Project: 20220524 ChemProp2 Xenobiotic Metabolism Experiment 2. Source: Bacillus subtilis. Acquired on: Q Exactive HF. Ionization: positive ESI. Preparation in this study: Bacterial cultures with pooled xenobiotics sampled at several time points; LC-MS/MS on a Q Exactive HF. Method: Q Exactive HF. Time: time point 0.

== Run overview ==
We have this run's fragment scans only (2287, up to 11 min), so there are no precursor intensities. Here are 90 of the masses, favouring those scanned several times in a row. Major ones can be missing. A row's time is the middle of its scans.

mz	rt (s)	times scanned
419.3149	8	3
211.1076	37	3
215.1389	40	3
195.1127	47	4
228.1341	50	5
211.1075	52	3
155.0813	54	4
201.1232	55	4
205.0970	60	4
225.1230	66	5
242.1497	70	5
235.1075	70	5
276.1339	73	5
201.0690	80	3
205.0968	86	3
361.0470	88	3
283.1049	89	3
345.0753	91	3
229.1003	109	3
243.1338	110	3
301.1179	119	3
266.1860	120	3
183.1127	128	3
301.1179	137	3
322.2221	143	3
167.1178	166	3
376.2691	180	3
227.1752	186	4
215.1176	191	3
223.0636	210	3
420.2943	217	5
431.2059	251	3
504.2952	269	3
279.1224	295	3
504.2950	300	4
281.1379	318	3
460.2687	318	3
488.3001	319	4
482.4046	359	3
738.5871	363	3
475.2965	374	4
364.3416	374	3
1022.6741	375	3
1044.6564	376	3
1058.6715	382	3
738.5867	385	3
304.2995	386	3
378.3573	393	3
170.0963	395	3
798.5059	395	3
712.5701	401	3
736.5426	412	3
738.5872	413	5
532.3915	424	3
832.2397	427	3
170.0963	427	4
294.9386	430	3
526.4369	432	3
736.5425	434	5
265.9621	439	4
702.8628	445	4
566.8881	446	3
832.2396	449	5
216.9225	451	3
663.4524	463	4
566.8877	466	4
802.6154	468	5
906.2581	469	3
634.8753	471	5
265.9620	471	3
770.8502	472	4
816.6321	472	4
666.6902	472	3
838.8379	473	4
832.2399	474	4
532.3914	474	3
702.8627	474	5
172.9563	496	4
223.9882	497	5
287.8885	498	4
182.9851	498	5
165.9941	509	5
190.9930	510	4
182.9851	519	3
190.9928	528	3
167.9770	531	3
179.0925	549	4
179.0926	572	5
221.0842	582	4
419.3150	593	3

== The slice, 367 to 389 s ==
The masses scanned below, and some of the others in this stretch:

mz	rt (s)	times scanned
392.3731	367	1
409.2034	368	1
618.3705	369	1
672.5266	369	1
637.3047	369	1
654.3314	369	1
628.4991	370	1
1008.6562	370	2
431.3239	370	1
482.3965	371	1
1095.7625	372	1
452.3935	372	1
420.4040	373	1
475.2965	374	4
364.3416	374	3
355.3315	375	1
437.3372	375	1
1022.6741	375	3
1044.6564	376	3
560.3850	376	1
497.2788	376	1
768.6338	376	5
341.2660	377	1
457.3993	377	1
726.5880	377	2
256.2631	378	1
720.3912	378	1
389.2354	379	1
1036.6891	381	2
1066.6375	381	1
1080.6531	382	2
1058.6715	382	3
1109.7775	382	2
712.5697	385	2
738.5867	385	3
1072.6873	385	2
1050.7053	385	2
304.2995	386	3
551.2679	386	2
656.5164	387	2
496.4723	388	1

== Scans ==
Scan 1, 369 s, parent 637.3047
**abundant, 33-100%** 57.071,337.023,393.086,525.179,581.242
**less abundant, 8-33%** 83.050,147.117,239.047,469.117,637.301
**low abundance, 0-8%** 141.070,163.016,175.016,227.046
Best ion formula, uncertain: C33H51O8P2+.
Peak formulas, by exact mass: m/z 57.071 C4H9+; m/z 83.050 C5H7O+; m/z 141.070 C11H9+; m/z 147.117 C11H15+; m/z 163.016 C5H8O4P+; m/z 175.016 C6H8O4P+; m/z 239.047 C11H12O4P+; m/z 337.023 C11H15O8P2+; m/z 393.086 C15H23O8P2+; m/z 469.117 C21H27O8P2+; m/z 525.179 C25H35O8P2+; m/z 581.242 C29H43O8P2+ (C4H8 lost); m/z 637.301 C33H51O8P2+ (precursor)
Chance of each structure for C33H50O8P2 [M+H]+: 0.49 CC(C)(C)c1ccc(OP2(=O)OCC3(CO2)COP(=O)(Oc2ccc(C(C)(C)C)cc2C(C)(C)C)OC3)c(C(C)(C)C)c1; 0.51 not listed

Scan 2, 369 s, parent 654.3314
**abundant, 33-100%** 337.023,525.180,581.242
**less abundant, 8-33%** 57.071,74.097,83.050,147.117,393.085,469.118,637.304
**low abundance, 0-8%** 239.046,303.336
Tentatively CC(C)(C)c1ccc(OP2(=O)OCC3(CO2)COP(=O)(Oc2ccc(C(C)(C)C)cc2C(C)(C)C)OC3)c(C(C)(C)C)c1 (C33H50O8P2, [M+NH4]+). Likely class: Organic phosphoric acids and derivatives.
Peak formulas, by exact mass: m/z 57.071 C4H9+; m/z 83.050 C5H7O+; m/z 147.117 C11H15+; m/z 239.046 C11H12O4P+; m/z 337.023 C11H15O8P2+; m/z 393.085 C15H23O8P2+; m/z 469.118 C21H27O8P2+; m/z 525.180 C25H35O8P2+; m/z 581.242 C29H43O8P2+ (C4H11N lost); m/z 637.304 C33H51O8P2+ (NH3 lost)
Chance of each structure for C33H50O8P2 [M+NH4]+: 0.64 CC(C)(C)c1ccc(OP2(=O)OCC3(CO2)COP(=O)(Oc2ccc(C(C)(C)C)cc2C(C)(C)C)OC3)c(C(C)(C)C)c1; 0.36 not listed

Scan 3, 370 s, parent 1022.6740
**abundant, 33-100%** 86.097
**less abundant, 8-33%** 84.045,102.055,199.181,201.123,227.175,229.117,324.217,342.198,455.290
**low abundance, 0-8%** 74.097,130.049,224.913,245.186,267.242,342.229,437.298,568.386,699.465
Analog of Surfactin D (CC(C)CCCCCCCCCCC1CC(=O)NC(CCC(=O)O)C(=O)NC(CC(C)C)C(=O)NC(CC(C)C)C(=O)NC(C(C)C)C(=O)NC(CC(=O)O)C(=O)NC(CC(C)C)C(=O)NC(CC(C)C)C(=O)O1); mass difference -28.0313, -C2H4. Formula C52H91N7O13, [M+H]+. Probably C2H4 fewer (chain two carbons shorter); the site is not known. The formula is firmer than the structure.
Peak formulas, by exact mass: m/z 84.045 C4H6NO+; m/z 86.097 C5H12N+; m/z 102.055 C4H8NO2+; m/z 130.049 C5H8NO3+; m/z 199.181 C11H23N2O+; m/z 201.123 C9H17N2O3+; m/z 227.175 C12H23N2O2+; m/z 245.186 C12H25N2O3+; m/z 324.217 C18H30NO4+; m/z 342.198 C11H28N5O7+; m/z 342.229 C19H28N5O+; m/z 437.298 C19H41N4O7+; m/z 455.290 C27H39N2O4+

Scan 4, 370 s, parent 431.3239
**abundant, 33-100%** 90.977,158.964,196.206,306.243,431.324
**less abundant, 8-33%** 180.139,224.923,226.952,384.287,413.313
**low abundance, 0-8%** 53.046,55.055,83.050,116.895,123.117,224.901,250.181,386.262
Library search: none. No confident formula. Neutral losses: H2O to 413.313. Fragments with one fitting formula: 123.117 C9H15+.

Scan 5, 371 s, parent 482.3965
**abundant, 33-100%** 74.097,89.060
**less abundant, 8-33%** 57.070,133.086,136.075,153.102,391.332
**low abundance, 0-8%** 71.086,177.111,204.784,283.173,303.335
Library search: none. No confident formula. Fragments with one fitting formula: 153.102 C8H13N2O+, 136.075 C8H10NO+, 133.086 C6H13O3+, 89.060 C4H9O2+. Often a marker: 136.075 (tyrosine immonium), 133.086 (polyethylene glycol unit), 89.060 (polyethylene glycol unit); isomers are possible.

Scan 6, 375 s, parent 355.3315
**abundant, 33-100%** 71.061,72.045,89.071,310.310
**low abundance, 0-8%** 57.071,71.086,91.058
Likely formula C21H42N2O2 ([M+H]+, ion C21H43N2O2+).
Peak formulas, by exact mass: m/z 57.071 C4H9+; m/z 71.061 C3H7N2+; m/z 71.086 C5H11+; m/z 72.045 C3H6NO+; m/z 89.071 C3H9N2O+; m/z 310.310 C20H40NO+ (CH3NO lost)

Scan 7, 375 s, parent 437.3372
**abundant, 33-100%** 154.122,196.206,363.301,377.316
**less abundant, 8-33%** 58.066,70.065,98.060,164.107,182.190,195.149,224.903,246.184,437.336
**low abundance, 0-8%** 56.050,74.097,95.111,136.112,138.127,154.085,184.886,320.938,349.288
Best ion formula, uncertain: C25H45N2O4+.
Peak formulas, by exact mass: m/z 56.050 C3H6N+; m/z 58.066 C3H8N+; m/z 70.065 C4H8N+; m/z 74.097 C4H12N+; m/z 98.060 C5H8NO+; m/z 136.112 C9H14N+; m/z 138.127 C9H16N+; m/z 154.085 C8H12NO2+; m/z 154.122 C9H16NO+; m/z 164.107 C10H14NO+; m/z 182.190 C12H24N+; m/z 195.149 C11H19N2O+; m/z 196.206 C13H26N+; m/z 363.301 C22H39N2O2+ (C3H6O2 lost); m/z 377.316 C23H41N2O2+ (C2H4O2 lost); m/z 437.336 C25H45N2O4+ (precursor)

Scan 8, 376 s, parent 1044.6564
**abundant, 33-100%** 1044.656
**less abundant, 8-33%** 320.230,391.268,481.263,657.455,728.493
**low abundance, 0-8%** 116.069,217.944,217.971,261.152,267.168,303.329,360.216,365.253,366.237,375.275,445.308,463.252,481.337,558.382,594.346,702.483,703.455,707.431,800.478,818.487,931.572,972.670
Appears at about the same time as scan 3, and together they fit one molecule, C52H91N7O13, as [M+H]+ there and [M+Na]+ here. Level 2: Surfactin B | C52H91N7O13 | [M+Na]+ | C(CCCCCC1CC(=O)NC(CCC(=O)O)C(=O)NC(CC(C)C)C(=O)NC(CC(C)C)C(=O)NC(C(C)C)C(=O)NC(CC(=O)O)C(=O)NC(CC(C)C)C(=O)NC(CC(C)C)C(=O)O1)CCC(C)C Chain, branch and double-bond positions are not determined. (Organic acids and derivatives / Peptidomimetics).
Peak formulas, by exact mass: m/z 267.168 C12H24N2NaO3+; m/z 320.230 C16H31N3NaO2+; m/z 391.268 C19H36N4NaO3+; m/z 931.572 C46H80N6NaO12+; m/z 1044.656 C52H91N7NaO13+ (precursor)

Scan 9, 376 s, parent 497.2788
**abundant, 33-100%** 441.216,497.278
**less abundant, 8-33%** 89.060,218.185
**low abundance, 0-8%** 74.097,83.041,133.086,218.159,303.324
Composition C28H43NaO4P+; not identified further. Another ion of the same compound would help confirm this.

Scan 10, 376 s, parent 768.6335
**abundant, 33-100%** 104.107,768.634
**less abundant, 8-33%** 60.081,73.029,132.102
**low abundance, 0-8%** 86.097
Best ion formula, uncertain: C45H86NO8+.
Peak formulas, by exact mass: m/z 60.081 C3H10N+; m/z 73.029 C3H5O2+; m/z 86.097 C5H12N+; m/z 104.107 C5H14NO+; m/z 132.102 C6H14NO2+; m/z 768.634 C45H86NO8+ (precursor)

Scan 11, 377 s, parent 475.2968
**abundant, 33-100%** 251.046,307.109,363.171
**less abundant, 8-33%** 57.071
Tentatively bis(2,4-ditert-butylphenyl) hydrogen phosphate, CC(C)(C)c1ccc(OP(=O)(O)Oc2ccc(C(C)(C)C)cc2C(C)(C)C)c(C(C)(C)C)c1 (C28H43O4P, [M+H]+). Likely class: Organic phosphoric acids and derivatives.
Peak formulas, by exact mass: m/z 57.071 C4H9+; m/z 251.046 C12H12O4P+; m/z 307.109 C16H20O4P+; m/z 363.171 C20H28O4P+
Chance of each structure for C28H43O4P [M+H]+: 0.58 bis(2,4-ditert-butylphenyl) hydrogen phosphate, CC(C)(C)c1ccc(OP(=O)(O)Oc2ccc(C(C)(C)C)cc2C(C)(C)C)c(C(C)(C)C)c1; 0.42 not listed

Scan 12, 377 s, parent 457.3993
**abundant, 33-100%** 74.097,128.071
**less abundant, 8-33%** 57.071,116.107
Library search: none. No confident formula. Fragments with one fitting formula: 128.071 C6H10NO2+, 116.107 C6H14NO+.

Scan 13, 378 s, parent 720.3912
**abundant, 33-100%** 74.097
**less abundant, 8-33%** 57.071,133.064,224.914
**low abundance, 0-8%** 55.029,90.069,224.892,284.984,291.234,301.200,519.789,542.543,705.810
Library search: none. No confident formula. Fragments with one fitting formula: 133.064 C9H9O+, 74.097 C4H12N+, 55.029 C2H3N2+.

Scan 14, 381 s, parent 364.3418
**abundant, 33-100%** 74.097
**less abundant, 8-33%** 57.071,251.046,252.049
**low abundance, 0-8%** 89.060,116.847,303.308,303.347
Composition C20H46NO4+; not identified further. Another ion of the same compound would help confirm this.
Peak formulas, by exact mass: m/z 57.071 C4H9+

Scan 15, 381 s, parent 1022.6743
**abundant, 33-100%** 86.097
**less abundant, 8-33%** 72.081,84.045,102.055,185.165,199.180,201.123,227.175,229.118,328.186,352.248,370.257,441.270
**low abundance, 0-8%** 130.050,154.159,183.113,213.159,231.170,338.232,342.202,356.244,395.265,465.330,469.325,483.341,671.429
Elutes with scan 8, and the two masses fit one molecule, C52H91N7O13, as [M+Na]+ there and [M+H]+ here. That would make the ion C52H92N7O13+.
Peak formulas, by exact mass: m/z 72.081 C4H10N+; m/z 84.045 C4H6NO+; m/z 86.097 C5H12N+; m/z 102.055 C4H8NO2+; m/z 130.050 C5H8NO3+; m/z 154.159 C10H20N+; m/z 183.113 C9H15N2O2+; m/z 185.165 C10H21N2O+; m/z 199.180 C11H23N2O+; m/z 201.123 C9H17N2O3+; m/z 227.175 C12H23N2O2+; m/z 229.118 C10H17N2O4+; m/z 231.170 C11H23N2O3+; m/z 328.186 C15H26N3O5+; m/z 342.202 C16H28N3O5+; m/z 352.248 C20H34NO4+; m/z 370.257 C18H34N4O4+•
Chance of each structure for C52H91N7O13 [M+H]+: 0.44 CC(C)CCCCCCCCCC1CC(=O)NC(CCC(=O)O)C(=O)NC(CC(C)C)C(=O)NC(CC(C)C)C(=O)NC(C(C)C)C(=O)NC(CC(=O)O)C(=O)NC(CC(C)C)C(=O)NC(C(C)C)C(=O)O1; 0.12 CCC(C)CCCCCCCCC1CC(=O)NC(CCC(=O)O)C(=O)NC(CC(C)C)C(=O)NC(CC(C)C)C(=O)NC(C(C)C)C(=O)NC(CC(=O)O)C(=O)NC(CC(C)C)C(=O)NC(C(C)C)C(=O)O1; 0.04 CCCCCCCCCCCCCC1OC(=O)C(CC(C)C)NC(=O)C(CC(C)C)NC(=O)C(CC(=O)O)NC(=O)C(C(C)C)NC(=O)C(CC(C)C)NC(=O)C(C(C)C)NC(=O)C(CCC(=O)O)NC1=O; 0.40 not listed

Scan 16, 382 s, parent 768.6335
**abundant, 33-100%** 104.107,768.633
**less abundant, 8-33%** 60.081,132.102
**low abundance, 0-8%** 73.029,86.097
Best ion formula, uncertain: C45H86NO8+.
Peak formulas, by exact mass: m/z 60.081 C3H10N+; m/z 73.029 C3H5O2+; m/z 86.097 C5H12N+; m/z 104.107 C5H14NO+; m/z 132.102 C6H14NO2+; m/z 768.633 C45H86NO8+ (precursor)

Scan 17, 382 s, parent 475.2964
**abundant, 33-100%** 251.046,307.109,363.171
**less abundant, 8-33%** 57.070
Tentatively bis(2,4-ditert-butylphenyl) hydrogen phosphate, CC(C)(C)c1ccc(OP(=O)(O)Oc2ccc(C(C)(C)C)cc2C(C)(C)C)c(C(C)(C)C)c1 (C28H43O4P, [M+H]+). Likely class: Organic phosphoric acids and derivatives.
Peak formulas, by exact mass: m/z 57.070 C4H9+; m/z 251.046 C12H12O4P+; m/z 307.109 C16H20O4P+; m/z 363.171 C20H28O4P+
Chance of each structure for C28H43O4P [M+H]+: 0.57 bis(2,4-ditert-butylphenyl) hydrogen phosphate, CC(C)(C)c1ccc(OP(=O)(O)Oc2ccc(C(C)(C)C)cc2C(C)(C)C)c(C(C)(C)C)c1; 0.43 not listed

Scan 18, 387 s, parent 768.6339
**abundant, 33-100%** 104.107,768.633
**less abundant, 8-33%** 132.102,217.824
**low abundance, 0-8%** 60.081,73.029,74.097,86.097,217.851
Best ion formula, uncertain: C45H86NO8+.
Peak formulas, by exact mass: m/z 60.081 C3H10N+; m/z 73.029 C3H5O2+; m/z 74.097 C4H12N+; m/z 86.097 C5H12N+; m/z 104.107 C5H14NO+; m/z 132.102 C6H14NO2+; m/z 768.633 C45H86NO8+ (precursor)

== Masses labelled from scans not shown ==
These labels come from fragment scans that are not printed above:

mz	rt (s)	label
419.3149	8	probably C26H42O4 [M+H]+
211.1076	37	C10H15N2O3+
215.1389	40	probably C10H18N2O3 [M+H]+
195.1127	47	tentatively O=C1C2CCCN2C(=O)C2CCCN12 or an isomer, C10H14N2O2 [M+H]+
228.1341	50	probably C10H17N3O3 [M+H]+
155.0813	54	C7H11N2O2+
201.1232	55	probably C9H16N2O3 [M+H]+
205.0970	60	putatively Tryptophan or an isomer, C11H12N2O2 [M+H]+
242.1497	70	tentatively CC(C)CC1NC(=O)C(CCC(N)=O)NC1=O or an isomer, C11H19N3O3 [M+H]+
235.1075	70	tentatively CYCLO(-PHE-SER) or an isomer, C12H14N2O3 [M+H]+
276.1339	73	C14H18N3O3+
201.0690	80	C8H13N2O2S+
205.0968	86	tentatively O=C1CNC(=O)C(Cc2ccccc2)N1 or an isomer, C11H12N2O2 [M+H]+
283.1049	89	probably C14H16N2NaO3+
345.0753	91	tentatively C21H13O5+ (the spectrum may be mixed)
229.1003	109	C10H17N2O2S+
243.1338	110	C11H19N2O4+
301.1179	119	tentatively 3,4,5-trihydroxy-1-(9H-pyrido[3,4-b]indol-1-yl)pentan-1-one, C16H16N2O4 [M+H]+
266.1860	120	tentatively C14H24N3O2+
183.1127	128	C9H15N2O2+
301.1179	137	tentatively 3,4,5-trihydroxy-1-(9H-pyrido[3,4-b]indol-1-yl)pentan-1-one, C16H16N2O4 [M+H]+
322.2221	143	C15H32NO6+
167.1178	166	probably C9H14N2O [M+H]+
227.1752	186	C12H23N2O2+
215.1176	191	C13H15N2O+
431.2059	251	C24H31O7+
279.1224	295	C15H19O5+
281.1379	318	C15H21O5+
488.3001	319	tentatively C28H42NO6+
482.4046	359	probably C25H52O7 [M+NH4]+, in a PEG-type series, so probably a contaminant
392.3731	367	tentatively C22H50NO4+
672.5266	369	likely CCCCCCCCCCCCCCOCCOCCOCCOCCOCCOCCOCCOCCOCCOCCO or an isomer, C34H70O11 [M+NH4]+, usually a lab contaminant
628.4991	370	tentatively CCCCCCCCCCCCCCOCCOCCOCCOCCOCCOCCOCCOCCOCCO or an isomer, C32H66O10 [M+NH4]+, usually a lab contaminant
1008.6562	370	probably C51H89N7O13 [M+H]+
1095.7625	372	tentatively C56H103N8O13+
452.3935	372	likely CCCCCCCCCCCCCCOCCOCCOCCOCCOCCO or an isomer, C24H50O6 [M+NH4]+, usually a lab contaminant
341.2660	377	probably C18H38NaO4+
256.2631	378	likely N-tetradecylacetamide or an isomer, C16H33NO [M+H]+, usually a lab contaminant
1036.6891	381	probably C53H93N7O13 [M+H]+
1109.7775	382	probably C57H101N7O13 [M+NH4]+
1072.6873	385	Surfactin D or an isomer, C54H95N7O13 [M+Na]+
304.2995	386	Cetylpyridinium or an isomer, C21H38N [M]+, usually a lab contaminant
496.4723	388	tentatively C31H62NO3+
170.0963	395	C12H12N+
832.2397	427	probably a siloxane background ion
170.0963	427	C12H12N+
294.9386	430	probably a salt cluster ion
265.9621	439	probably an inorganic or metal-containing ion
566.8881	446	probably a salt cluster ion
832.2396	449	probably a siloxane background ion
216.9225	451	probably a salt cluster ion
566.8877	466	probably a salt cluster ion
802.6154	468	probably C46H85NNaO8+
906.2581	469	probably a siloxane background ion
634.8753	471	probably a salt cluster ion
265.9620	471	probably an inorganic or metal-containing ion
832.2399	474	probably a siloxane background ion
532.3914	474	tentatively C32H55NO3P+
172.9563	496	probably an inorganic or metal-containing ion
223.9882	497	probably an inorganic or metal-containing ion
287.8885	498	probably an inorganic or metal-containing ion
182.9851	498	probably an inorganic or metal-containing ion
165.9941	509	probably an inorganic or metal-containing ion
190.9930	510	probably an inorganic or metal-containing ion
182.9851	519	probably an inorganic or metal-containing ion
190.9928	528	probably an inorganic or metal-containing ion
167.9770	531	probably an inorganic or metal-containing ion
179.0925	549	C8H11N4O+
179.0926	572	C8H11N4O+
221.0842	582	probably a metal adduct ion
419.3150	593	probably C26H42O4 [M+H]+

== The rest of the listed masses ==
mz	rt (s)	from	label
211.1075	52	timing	probably [M+H-NH3]+ of the molecule that gives 228.1341 (C10H17N3O3)
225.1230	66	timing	probably [M+H-NH3]+ of the molecule that gives 242.1497 (tentatively CC(C)CC1NC(=O)C(CCC(N)=O)NC1=O or an isomer)
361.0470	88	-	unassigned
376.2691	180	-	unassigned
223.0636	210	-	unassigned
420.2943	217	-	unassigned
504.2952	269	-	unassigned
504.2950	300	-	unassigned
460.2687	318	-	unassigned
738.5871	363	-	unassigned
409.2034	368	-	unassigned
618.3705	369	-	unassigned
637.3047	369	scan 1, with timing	probably [M+H]+ of the molecule that gives 654.3314 (C33H50O8P2), usually a lab contaminant
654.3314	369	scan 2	tentatively CC(C)(C)c1ccc(OP2(=O)OCC3(CO2)COP(=O)(Oc2ccc(C(C)(C)C)cc2C(C)(C)C)OC3)c(C(C)(C)C)c1, C33H50O8P2 [M+NH4]+, usually a lab contaminant
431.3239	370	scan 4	unassigned
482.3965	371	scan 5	unassigned
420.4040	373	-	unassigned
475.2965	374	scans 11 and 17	tentatively bis(2,4-ditert-butylphenyl) hydrogen phosphate, C28H43O4P [M+H]+, usually a lab contaminant
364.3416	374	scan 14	probably C20H46NO4+
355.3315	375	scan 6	probably C21H42N2O2 [M+H]+
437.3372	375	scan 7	tentatively C25H45N2O4+
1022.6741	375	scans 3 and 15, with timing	probably [M+H]+ of the molecule that gives 1044.6564 (putatively Surfactin B or an isomer)
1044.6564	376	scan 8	putatively Surfactin B or an isomer, C52H91N7O13 [M+Na]+
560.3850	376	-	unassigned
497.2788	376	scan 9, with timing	probably [M+Na]+ of the molecule that gives 475.2965 (C28H43O4P), usually a lab contaminant
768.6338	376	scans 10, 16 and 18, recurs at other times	tentatively C45H86NO8+ (perhaps background, or a peak's tail)
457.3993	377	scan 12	unassigned
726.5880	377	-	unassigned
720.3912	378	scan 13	unassigned
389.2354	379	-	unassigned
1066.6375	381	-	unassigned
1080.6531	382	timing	probably [M+2Na-H]+ of the molecule that gives 1036.6891 (C53H93N7O13)
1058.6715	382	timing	probably [M+Na]+ of the molecule that gives 1036.6891 (C53H93N7O13)
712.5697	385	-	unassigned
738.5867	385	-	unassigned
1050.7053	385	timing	probably [M+H]+ of the molecule that gives 1072.6873 (Surfactin D or an isomer)
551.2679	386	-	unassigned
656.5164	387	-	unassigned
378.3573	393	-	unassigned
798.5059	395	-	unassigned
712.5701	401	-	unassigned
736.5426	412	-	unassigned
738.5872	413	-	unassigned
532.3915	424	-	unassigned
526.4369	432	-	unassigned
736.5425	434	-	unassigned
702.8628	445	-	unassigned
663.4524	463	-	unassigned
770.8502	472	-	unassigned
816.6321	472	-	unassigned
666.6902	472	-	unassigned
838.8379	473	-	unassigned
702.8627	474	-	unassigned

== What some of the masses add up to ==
- At 50 s, 2 masses probably come from one molecule, C10H17N3O3: 228.1341 [M+H]+ and 211.1075 [M+H-NH3]+.
- At 70 s, 2 masses probably come from one molecule, tentatively CC(C)CC1NC(=O)C(CCC(N)=O)NC1=O or an isomer (C11H19N3O3): 242.1497 [M+H]+ and 225.1230 [M+H-NH3]+.
- At 369 s, 2 masses probably come from one molecule, tentatively CC(C)(C)c1ccc(OP2(=O)OCC3(CO2)COP(=O)(Oc2ccc(C(C)(C)C)cc2C(C)(C)C)OC3)c(C(C)(C)C)c1 (C33H50O8P2), usually a lab contaminant: 654.3314 [M+NH4]+ and 637.3047 [M+H]+.
- At 374 s, 2 masses probably come from one molecule, tentatively bis(2,4-ditert-butylphenyl) hydrogen phosphate (C28H43O4P), usually a lab contaminant: 475.2965 [M+H]+ and 497.2788 [M+Na]+.
- At 376 s, 2 masses probably come from one molecule, putatively Surfactin B or an isomer (C52H91N7O13): 1044.6564 [M+Na]+ and 1022.6741 [M+H]+.
- At 381 s, 3 masses probably come from one molecule, C53H93N7O13: 1036.6891 [M+H]+, 1058.6715 [M+Na]+ and 1080.6531 [M+2Na-H]+.
- At 385 s, 2 masses probably come from one molecule, Surfactin D or an isomer (C54H95N7O13): 1072.6873 [M+Na]+ and 1050.7053 [M+H]+.